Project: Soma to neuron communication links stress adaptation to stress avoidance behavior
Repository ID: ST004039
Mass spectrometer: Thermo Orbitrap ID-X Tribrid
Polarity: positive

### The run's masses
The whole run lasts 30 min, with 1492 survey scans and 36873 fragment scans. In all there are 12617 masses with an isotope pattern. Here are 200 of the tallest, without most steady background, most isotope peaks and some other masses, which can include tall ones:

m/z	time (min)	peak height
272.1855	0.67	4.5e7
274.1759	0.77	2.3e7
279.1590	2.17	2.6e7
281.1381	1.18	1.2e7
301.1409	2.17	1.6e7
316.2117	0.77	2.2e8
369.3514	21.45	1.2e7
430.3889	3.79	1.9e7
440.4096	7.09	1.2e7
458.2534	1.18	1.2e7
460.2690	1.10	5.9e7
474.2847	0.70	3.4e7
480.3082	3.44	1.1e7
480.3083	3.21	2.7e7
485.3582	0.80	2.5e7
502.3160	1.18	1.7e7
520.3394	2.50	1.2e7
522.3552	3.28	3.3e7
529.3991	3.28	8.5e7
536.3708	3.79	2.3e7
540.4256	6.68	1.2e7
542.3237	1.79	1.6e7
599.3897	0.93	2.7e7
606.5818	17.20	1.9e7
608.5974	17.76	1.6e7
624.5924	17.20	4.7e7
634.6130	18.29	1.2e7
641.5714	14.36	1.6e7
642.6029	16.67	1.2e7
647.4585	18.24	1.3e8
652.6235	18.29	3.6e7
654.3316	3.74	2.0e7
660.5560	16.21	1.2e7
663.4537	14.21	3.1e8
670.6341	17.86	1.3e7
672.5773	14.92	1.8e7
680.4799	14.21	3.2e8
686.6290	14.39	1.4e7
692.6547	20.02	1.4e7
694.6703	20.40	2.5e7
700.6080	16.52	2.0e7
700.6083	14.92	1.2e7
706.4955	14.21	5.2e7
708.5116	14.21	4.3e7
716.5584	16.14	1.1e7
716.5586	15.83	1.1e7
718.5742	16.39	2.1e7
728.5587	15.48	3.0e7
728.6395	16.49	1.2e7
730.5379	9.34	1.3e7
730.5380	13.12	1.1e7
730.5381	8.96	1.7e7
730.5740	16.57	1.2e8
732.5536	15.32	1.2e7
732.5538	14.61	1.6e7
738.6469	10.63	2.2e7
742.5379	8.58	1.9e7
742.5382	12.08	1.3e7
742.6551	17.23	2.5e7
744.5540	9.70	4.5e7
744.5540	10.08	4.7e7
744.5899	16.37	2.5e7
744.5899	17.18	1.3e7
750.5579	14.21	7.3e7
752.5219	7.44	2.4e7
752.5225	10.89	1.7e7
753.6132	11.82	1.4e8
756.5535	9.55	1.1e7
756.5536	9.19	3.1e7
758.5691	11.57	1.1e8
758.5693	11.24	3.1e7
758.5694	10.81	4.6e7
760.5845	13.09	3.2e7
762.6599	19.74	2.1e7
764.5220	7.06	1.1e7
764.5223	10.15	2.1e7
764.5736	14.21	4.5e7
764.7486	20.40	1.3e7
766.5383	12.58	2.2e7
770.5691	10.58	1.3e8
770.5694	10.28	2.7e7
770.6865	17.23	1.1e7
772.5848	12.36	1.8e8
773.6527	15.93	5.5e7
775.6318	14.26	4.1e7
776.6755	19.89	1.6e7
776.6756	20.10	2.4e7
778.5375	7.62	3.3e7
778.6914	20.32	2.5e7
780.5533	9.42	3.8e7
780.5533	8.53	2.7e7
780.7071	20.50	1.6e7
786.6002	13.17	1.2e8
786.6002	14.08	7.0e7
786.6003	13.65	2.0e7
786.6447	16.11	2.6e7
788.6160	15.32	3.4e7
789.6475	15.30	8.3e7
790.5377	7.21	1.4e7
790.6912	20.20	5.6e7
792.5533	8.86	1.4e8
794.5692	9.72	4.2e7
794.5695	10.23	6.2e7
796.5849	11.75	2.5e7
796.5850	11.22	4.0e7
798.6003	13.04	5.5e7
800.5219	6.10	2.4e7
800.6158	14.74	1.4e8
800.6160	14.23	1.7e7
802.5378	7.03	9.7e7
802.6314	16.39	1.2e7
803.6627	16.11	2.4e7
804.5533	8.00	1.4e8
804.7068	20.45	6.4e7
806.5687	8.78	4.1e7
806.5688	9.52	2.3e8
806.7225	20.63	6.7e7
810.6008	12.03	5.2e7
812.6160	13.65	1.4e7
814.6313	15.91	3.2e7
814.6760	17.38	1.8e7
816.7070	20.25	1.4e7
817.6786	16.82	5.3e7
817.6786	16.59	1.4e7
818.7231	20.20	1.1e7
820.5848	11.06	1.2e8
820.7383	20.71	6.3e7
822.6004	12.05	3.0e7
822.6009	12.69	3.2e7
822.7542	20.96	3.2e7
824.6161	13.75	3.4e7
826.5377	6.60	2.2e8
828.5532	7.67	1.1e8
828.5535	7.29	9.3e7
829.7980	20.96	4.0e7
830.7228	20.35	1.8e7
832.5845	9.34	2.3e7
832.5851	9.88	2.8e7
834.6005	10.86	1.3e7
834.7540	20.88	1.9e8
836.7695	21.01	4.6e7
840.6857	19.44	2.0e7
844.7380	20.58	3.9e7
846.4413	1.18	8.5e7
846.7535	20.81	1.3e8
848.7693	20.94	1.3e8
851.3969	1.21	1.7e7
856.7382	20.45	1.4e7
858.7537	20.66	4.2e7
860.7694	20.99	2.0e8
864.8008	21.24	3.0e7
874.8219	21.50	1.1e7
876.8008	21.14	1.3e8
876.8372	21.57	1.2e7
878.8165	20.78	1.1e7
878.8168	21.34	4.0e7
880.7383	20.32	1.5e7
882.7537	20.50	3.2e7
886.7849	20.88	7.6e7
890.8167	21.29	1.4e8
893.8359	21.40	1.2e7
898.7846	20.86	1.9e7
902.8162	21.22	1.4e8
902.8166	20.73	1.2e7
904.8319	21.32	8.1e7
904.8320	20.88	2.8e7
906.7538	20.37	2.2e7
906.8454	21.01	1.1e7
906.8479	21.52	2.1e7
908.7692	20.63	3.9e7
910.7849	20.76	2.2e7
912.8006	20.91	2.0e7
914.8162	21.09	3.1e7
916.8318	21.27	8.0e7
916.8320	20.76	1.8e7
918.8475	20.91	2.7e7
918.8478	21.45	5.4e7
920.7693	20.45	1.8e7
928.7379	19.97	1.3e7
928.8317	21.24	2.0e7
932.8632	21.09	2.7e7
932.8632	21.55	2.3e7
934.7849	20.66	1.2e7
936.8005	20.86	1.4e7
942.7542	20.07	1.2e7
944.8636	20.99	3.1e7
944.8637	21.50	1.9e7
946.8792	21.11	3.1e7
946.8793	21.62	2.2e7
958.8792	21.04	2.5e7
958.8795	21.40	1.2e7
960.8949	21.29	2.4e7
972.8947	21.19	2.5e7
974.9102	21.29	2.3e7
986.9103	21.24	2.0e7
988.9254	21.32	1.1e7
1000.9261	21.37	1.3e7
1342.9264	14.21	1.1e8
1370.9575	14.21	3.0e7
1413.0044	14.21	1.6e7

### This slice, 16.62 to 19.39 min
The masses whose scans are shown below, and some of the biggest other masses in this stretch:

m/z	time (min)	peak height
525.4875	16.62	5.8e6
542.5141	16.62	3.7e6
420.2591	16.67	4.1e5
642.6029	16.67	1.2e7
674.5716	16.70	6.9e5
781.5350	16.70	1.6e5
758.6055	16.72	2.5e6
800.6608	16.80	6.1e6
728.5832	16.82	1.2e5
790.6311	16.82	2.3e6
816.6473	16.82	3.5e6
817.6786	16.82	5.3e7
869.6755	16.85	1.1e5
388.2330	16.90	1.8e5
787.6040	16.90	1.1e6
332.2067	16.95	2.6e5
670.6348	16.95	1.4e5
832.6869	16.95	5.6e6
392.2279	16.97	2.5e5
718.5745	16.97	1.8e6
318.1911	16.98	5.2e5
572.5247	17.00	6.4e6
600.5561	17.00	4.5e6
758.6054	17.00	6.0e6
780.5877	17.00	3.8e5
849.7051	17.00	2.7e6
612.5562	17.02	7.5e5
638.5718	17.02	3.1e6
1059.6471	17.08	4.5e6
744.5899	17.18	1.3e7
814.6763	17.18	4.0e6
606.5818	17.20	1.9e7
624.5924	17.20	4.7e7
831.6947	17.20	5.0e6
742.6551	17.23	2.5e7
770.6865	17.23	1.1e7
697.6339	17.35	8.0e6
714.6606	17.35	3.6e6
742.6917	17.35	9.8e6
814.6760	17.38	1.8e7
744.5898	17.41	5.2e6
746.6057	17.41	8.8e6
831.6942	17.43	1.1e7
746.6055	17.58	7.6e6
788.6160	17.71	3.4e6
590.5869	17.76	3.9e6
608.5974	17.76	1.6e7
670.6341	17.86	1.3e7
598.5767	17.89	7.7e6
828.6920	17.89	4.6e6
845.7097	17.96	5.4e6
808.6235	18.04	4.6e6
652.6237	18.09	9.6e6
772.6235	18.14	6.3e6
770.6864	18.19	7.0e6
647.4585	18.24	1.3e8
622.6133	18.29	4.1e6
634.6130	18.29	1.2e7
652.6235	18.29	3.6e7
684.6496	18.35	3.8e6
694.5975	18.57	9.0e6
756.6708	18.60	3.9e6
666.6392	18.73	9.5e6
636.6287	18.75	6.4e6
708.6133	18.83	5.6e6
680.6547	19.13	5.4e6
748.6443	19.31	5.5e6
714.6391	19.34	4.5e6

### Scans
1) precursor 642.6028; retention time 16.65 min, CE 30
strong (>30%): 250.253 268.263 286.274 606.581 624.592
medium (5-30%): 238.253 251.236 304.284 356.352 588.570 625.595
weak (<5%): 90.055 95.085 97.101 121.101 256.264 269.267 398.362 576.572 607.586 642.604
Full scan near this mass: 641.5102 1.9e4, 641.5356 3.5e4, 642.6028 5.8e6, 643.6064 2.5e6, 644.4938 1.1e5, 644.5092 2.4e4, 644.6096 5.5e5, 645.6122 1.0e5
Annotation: Composition C39H80NO5+; not identified further. Class: Sphingolipids.
Peak formulas, by exact mass: m/z 642.604 C39H80NO5+ (precursor); m/z 624.592 C39H78NO4+; m/z 606.581 C39H76NO3+; m/z 588.570 C39H74NO2+; m/z 356.352 C22H46NO2+; m/z 304.284 C17H38NO3+; m/z 286.274 C17H36NO2+; m/z 268.263 C17H34NO+; m/z 251.236 C17H31O+; m/z 250.253 C17H32N+; m/z 238.253 C16H32N+

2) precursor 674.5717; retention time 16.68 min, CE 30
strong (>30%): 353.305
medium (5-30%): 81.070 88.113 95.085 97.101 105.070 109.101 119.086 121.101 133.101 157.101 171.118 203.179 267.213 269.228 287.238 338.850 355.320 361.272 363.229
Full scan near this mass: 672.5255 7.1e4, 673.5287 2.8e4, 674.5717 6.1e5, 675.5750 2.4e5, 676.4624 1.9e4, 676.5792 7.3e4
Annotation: Composition C42H76NO5+; not identified further. Class: Glycerolipids.
Peak formulas, by exact mass: m/z 361.272 C23H37O3+; m/z 355.320 C22H43O3+; m/z 353.305 C22H41O3+; m/z 203.179 C15H23+; m/z 157.101 C12H13+; m/z 133.101 C10H13+; m/z 121.101 C9H13+; m/z 119.086 C9H11+; m/z 109.101 C8H13+; m/z 105.070 C8H9+; m/z 97.101 C7H13+; m/z 95.085 C7H11+; m/z 81.070 C6H9+

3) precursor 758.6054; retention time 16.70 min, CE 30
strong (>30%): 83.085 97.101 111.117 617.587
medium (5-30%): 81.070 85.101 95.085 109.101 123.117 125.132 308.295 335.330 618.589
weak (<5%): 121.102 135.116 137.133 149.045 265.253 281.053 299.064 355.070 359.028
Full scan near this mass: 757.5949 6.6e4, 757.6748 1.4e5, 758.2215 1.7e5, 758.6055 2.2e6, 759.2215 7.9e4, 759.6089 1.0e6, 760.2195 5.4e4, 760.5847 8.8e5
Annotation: [M+H]+ of PE O-38:2, C43H84NO7P.
Peak formulas, by exact mass: m/z 617.587 C41H77O3+; m/z 335.330 C23H43O+; m/z 308.295 C20H38NO+; m/z 137.133 C10H17+; m/z 135.116 C10H15+; m/z 125.132 C9H17+; m/z 123.117 C9H15+; m/z 121.102 C9H13+; m/z 111.117 C8H15+; m/z 109.101 C8H13+; m/z 97.101 C7H13+; m/z 95.085 C7H11+; m/z 85.101 C6H13+; m/z 83.085 C6H11+; m/z 81.070 C6H9+

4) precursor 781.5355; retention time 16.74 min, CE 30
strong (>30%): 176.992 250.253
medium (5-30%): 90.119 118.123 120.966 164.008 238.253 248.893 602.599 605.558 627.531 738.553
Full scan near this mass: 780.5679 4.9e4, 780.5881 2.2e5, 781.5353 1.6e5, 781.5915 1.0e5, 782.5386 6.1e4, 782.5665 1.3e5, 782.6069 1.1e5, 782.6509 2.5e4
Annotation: Composition C42H79NaO9P+; not identified further. Another ion of the same compound would help confirm this.
Peak formulas, by exact mass: m/z 627.531 C39H72NaO4+; m/z 176.992 C3H7NaO5P+; m/z 164.008 C6H5NaO4+•

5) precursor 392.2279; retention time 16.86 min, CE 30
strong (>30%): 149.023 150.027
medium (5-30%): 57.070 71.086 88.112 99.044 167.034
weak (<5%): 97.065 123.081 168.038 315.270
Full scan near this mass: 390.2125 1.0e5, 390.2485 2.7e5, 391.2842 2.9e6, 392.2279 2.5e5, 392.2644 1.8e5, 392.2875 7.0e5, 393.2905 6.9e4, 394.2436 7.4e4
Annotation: Tentative composition C18H34NO8+. The call may need more than this one scan. The spectrum may be mixed.
Peak formulas, by exact mass: m/z 167.034 C8H7O4+; m/z 149.023 C8H5O3+; m/z 123.081 C8H11O+; m/z 99.044 C5H7O2+; m/z 97.065 C6H9O+; m/z 71.086 C5H11+; m/z 57.070 C4H9+

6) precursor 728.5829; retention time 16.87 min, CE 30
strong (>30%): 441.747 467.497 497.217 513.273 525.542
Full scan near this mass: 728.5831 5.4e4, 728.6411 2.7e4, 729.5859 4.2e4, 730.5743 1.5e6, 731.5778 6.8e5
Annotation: Composition C45H78NO6+; not identified further. This scan alone may not settle the call. Much of the strong signal is not assigned to this ion.

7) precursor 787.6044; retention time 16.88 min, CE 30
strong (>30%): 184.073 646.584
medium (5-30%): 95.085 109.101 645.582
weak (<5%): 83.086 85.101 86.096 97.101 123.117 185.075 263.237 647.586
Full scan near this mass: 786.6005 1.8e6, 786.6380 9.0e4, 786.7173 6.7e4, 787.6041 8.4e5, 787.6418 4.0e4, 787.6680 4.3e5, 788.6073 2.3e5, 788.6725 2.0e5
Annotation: Composition C44H85NO8P+; not identified further. Class: Glycerophospholipids. What was isolated is the M+1 isotope of that ion.

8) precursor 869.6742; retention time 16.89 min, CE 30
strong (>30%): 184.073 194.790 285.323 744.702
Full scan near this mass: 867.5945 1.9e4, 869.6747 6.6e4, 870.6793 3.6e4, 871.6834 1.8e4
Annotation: Tentative composition C49H94N2O8P+.
Peak formulas, by exact mass: m/z 184.073 C5H15NO4P+

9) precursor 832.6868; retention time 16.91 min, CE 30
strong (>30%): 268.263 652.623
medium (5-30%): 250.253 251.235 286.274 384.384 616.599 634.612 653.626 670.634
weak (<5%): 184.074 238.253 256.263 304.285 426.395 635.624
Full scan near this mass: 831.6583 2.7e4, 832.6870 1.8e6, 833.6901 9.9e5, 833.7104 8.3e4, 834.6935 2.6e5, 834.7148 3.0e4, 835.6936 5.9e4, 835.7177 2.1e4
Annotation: Likely formula C47H93NO10 ([M+H]+, ion C47H94NO10+). Class: Sphingolipids.
Peak formulas, by exact mass: m/z 670.634 C41H84NO5+; m/z 652.623 C41H82NO4+; m/z 634.612 C41H80NO3+; m/z 384.384 C24H50NO2+; m/z 286.274 C17H36NO2+; m/z 268.263 C17H34NO+; m/z 250.253 C17H32N+; m/z 238.253 C16H32N+

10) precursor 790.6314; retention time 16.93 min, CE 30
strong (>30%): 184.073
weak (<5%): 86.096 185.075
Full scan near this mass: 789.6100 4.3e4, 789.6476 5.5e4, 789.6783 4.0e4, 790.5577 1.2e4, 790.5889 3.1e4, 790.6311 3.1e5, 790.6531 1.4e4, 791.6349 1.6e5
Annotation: Lipid: PC 36:0 (C44H88NO8P, [M+H]+).
Peak formulas, by exact mass: m/z 184.073 C5H15NO4P+

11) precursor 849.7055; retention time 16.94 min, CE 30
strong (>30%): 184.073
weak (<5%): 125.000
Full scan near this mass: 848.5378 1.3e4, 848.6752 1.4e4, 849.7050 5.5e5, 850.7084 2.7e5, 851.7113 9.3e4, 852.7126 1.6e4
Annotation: Composition C47H98N2O8P+; not identified further. Class: Glycerophospholipids.
Peak formulas, by exact mass: m/z 184.073 C5H15NO4P+

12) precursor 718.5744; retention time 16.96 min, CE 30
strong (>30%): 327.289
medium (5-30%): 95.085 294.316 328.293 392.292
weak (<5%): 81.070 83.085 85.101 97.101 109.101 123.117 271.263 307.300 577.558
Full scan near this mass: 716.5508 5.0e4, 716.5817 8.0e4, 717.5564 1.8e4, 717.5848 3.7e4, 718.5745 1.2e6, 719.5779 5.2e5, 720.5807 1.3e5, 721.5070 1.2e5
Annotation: Likely formula C40H80NO7P ([M+H]+, ion C40H81NO7P+). Class: Glycerophospholipids.
Peak formulas, by exact mass: m/z 392.292 C20H43NO4P+; m/z 327.289 C20H39O3+; m/z 294.316 C20H40N+; m/z 271.263 C17H35O2+; m/z 109.101 C8H13+; m/z 97.101 C7H13+; m/z 95.085 C7H11+; m/z 83.085 C6H11+; m/z 81.070 C6H9+

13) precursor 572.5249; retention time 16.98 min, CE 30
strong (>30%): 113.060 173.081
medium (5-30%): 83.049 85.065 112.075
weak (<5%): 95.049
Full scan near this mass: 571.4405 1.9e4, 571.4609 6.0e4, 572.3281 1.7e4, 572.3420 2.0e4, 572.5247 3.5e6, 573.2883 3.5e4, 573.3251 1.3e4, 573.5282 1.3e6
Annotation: Tentative composition C34H70NO5+.
Peak formulas, by exact mass: m/z 173.081 C8H13O4+; m/z 113.060 C6H9O2+; m/z 85.065 C5H9O+; m/z 83.049 C5H7O+

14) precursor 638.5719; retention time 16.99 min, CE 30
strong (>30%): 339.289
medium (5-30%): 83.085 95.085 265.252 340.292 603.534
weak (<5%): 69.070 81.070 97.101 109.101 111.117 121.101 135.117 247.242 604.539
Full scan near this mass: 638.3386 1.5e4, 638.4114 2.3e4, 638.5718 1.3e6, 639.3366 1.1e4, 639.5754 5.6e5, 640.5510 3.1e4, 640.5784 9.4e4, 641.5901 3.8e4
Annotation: Fragments are those of a diacylglycerol. Mass fits DG 18:1_18:1, C39H72O5, as [M+NH4]+.
Peak formulas, by exact mass: m/z 603.534 C39H71O4+; m/z 339.289 C21H39O3+; m/z 265.252 C18H33O+; m/z 121.101 C9H13+; m/z 109.101 C8H13+; m/z 97.101 C7H13+; m/z 95.085 C7H11+; m/z 83.085 C6H11+

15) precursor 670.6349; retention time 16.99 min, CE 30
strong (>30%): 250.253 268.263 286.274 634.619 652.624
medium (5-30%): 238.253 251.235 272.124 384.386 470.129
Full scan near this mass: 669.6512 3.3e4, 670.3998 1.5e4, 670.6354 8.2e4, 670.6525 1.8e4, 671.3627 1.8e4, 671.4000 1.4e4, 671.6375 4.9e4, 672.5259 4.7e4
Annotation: Elutes with scan 9, whose fragments include this mass, so it may be a piece formed before the scan. Going by this scan only: Composition C41H84NO5+; not identified further.
Peak formulas, by exact mass: m/z 652.624 C41H82NO4+; m/z 286.274 C17H36NO2+; m/z 268.263 C17H34NO+; m/z 250.253 C17H32N+; m/z 238.253 C16H32N+

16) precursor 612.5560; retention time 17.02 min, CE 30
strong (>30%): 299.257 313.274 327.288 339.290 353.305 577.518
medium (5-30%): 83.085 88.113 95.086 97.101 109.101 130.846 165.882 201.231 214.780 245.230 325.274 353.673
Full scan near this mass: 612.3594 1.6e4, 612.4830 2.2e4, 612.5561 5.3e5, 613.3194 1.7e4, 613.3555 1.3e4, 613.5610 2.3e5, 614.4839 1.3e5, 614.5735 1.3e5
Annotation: Level 3: DG 34:1 | C37H70O5 | [M+NH4]+.
Peak formulas, by exact mass: m/z 577.518 C37H69O4+; m/z 353.305 C22H41O3+; m/z 339.290 C21H39O3+; m/z 327.288 C20H39O3+; m/z 299.257 C18H35O3+; m/z 109.101 C8H13+; m/z 97.101 C7H13+; m/z 95.086 C7H11+; m/z 88.113 C5H14N+; m/z 83.085 C6H11+

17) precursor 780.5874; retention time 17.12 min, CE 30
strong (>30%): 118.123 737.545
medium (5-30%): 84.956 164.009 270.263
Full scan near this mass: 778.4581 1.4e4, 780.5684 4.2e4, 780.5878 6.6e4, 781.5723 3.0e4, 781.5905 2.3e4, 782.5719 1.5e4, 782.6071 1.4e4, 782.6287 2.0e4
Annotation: [M+Na]+ of PE O-38:2, C43H84NO7P. Another ion of the same compound would help confirm this.
Peak formulas, by exact mass: m/z 737.545 C41H79NaO7P+; m/z 164.009 C2H8NNaO4P+; m/z 118.123 C6H16NO+

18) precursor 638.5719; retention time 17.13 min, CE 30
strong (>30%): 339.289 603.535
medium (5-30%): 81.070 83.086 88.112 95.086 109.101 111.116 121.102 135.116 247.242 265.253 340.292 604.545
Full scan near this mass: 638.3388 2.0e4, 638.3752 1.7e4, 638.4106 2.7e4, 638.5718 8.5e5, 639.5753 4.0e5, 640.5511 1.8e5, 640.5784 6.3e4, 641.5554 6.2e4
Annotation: [M+NH4]+ of DG 18:1_18:1, C39H72O5 (rule-based lipid annotation).
Peak formulas, by exact mass: m/z 603.535 C39H71O4+; m/z 339.289 C21H39O3+; m/z 265.253 C18H33O+; m/z 247.242 C18H31+; m/z 135.116 C10H15+; m/z 121.102 C9H13+; m/z 111.116 C8H15+; m/z 109.101 C8H13+; m/z 95.086 C7H11+; m/z 88.112 C5H14N+; m/z 83.086 C6H11+; m/z 81.070 C6H9+

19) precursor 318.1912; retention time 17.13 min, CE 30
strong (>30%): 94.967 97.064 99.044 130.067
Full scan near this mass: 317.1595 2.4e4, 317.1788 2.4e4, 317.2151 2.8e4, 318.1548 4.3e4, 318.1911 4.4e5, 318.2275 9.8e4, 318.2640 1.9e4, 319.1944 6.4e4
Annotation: Tentative composition C15H28NO6+.
Peak formulas, by exact mass: m/z 99.044 C5H7O2+; m/z 97.064 C6H9O+

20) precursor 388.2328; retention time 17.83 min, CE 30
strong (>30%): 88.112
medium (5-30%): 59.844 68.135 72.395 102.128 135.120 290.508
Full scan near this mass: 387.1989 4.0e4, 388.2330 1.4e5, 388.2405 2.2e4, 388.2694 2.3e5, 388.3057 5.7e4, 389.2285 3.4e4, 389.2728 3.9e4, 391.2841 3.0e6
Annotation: Tentative composition C19H34NO7+. Another ion of the same compound would help confirm this. The spectrum may be mixed.
Peak formulas, by exact mass: m/z 102.128 C6H16N+; m/z 88.112 C5H14N+

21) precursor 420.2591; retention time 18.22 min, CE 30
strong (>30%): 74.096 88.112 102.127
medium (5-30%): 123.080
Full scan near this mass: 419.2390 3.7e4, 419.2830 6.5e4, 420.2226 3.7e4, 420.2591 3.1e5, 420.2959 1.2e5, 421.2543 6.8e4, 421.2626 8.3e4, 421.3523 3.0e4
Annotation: Composition C20H38NO8+; not identified further.
Peak formulas, by exact mass: m/z 123.080 C8H11O+; m/z 102.127 C6H16N+; m/z 88.112 C5H14N+; m/z 74.096 C4H12N+

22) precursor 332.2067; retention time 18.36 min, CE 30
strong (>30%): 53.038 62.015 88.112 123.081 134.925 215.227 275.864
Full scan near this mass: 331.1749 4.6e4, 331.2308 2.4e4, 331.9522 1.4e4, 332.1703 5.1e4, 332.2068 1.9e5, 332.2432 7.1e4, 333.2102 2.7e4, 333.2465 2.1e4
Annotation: Tentative composition C16H30NO6+. Another ion of the same compound would help confirm this.

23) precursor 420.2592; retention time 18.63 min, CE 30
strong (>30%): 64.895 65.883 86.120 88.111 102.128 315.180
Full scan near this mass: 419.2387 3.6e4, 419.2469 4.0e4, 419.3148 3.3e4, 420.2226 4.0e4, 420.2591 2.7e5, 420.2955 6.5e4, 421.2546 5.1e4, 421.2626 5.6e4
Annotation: Tentative composition C20H38NO8+.
Peak formulas, by exact mass: m/z 315.180 C16H27O6+; m/z 102.128 C6H16N+; m/z 88.111 C5H14N+

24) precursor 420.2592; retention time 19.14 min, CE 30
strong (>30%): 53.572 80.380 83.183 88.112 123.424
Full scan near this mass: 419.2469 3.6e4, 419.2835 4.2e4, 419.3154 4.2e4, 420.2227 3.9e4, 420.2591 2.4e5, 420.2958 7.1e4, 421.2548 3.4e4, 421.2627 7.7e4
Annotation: Tentative composition C20H38NO8+. This scan alone may not settle the call. Much of the strong signal is not assigned to this ion.

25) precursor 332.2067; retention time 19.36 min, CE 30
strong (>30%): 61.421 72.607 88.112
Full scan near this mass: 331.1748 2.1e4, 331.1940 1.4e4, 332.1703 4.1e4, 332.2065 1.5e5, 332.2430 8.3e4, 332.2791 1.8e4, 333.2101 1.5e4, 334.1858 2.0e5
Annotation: Tentative composition C16H30NO6+. This scan alone may not settle the call. Much of the strong signal is not assigned to this ion.

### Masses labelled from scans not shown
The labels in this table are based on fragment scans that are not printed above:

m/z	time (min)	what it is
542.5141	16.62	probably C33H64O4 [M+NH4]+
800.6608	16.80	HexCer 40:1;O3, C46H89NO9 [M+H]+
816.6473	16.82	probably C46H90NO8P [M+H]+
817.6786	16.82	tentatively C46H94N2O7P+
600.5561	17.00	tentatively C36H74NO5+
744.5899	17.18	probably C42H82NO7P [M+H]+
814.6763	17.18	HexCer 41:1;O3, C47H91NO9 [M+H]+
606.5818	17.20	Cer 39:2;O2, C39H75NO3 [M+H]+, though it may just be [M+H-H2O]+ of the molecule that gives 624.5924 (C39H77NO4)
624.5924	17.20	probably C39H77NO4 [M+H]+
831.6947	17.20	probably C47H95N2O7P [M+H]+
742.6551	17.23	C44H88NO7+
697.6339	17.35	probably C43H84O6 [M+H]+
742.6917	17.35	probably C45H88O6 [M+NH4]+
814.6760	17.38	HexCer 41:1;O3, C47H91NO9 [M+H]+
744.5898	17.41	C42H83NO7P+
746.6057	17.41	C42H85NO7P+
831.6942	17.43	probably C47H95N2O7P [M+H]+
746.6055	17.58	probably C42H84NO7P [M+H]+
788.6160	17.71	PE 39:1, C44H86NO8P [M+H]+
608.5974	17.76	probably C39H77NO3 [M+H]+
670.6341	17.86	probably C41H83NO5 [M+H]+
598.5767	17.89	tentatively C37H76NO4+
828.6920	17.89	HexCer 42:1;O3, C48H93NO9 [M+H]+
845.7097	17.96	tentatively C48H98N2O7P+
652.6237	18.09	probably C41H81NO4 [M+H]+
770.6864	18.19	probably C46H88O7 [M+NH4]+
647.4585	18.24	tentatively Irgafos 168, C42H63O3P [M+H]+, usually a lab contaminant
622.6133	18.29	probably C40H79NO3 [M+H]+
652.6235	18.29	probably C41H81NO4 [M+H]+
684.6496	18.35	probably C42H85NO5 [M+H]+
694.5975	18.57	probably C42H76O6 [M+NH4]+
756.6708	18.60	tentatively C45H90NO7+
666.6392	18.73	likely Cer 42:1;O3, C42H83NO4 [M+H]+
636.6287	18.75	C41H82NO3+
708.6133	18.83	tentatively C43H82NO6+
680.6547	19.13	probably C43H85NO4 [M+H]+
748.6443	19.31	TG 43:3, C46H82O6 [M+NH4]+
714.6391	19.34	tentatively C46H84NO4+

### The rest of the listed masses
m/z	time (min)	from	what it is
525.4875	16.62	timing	probably [M+H]+ of the molecule that gives 542.5141 (C33H64O4)
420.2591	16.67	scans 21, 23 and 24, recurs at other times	C20H38NO8+ (perhaps background, or a peak's tail)
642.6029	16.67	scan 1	C39H80NO5+
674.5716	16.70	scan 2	C42H76NO5+
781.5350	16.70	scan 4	probably C42H79NaO9P+
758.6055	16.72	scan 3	PE O-38:2, C43H84NO7P [M+H]+
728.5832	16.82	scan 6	probably C45H78NO6+ (the spectrum may be mixed)
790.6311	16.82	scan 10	PC 36:0, C44H88NO8P [M+H]+
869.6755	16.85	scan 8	tentatively C49H94N2O8P+
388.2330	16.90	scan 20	tentatively C19H34NO7+ (the spectrum may be mixed)
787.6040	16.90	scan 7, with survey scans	probably an isotope peak of 786.6005
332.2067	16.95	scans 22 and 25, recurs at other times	tentatively C16H30NO6+ (perhaps background, or a peak's tail)
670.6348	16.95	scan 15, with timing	C41H84NO5+, probably an in-source fragment of the molecule that gives 832.6869 (C47H93NO10)
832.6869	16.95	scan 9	probably C47H93NO10 [M+H]+
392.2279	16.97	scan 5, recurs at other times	tentatively C18H34NO8+ (the spectrum may be mixed) (perhaps background, or a peak's tail)
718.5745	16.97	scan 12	probably C40H80NO7P [M+H]+
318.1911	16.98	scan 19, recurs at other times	tentatively C15H28NO6+ (perhaps background, or a peak's tail)
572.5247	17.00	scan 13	tentatively C34H70NO5+
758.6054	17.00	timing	probably [M+H]+ of the molecule that gives 780.5877 (likely PE O-38:2)
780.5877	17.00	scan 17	likely PE O-38:2, C43H84NO7P [M+Na]+
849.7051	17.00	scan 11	C47H98N2O8P+
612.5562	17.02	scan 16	DG 34:1, C37H70O5 [M+NH4]+
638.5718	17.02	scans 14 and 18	DG 18:1_18:1, C39H72O5 [M+NH4]+
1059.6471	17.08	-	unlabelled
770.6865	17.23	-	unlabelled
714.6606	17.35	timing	probably [M+NH4]+ of the molecule that gives 697.6339 (C43H84O6)
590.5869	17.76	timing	probably [M+H-H2O]+ of the molecule that gives 608.5974 (C39H77NO3)
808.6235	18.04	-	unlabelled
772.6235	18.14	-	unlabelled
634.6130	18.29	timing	probably [M+H-H2O]+ of the molecule that gives 652.6235 (C41H81NO4)

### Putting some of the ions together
- At 16.62 min, 2 masses probably come from one molecule, C33H64O4: 542.5141 [M+NH4]+ and 525.4875 [M+H]+.
- At 16.95 min, 2 masses probably come from one molecule, C47H93NO10: 832.6869 [M+H]+ and 670.6348 fragment.
- At 17.00 min, 2 masses probably come from one molecule, likely PE O-38:2 (C43H84NO7P): 780.5877 [M+Na]+ and 758.6054 [M+H]+.
- At 17.35 min, 2 masses probably come from one molecule, C43H84O6: 697.6339 [M+H]+ and 714.6606 [M+NH4]+.
- At 17.76 min, 2 masses probably come from one molecule, C39H77NO3: 608.5974 [M+H]+ and 590.5869 [M+H-H2O]+.
- At 18.29 min, 2 masses probably come from one molecule, C41H81NO4: 652.6235 [M+H]+ and 634.6130 [M+H-H2O]+.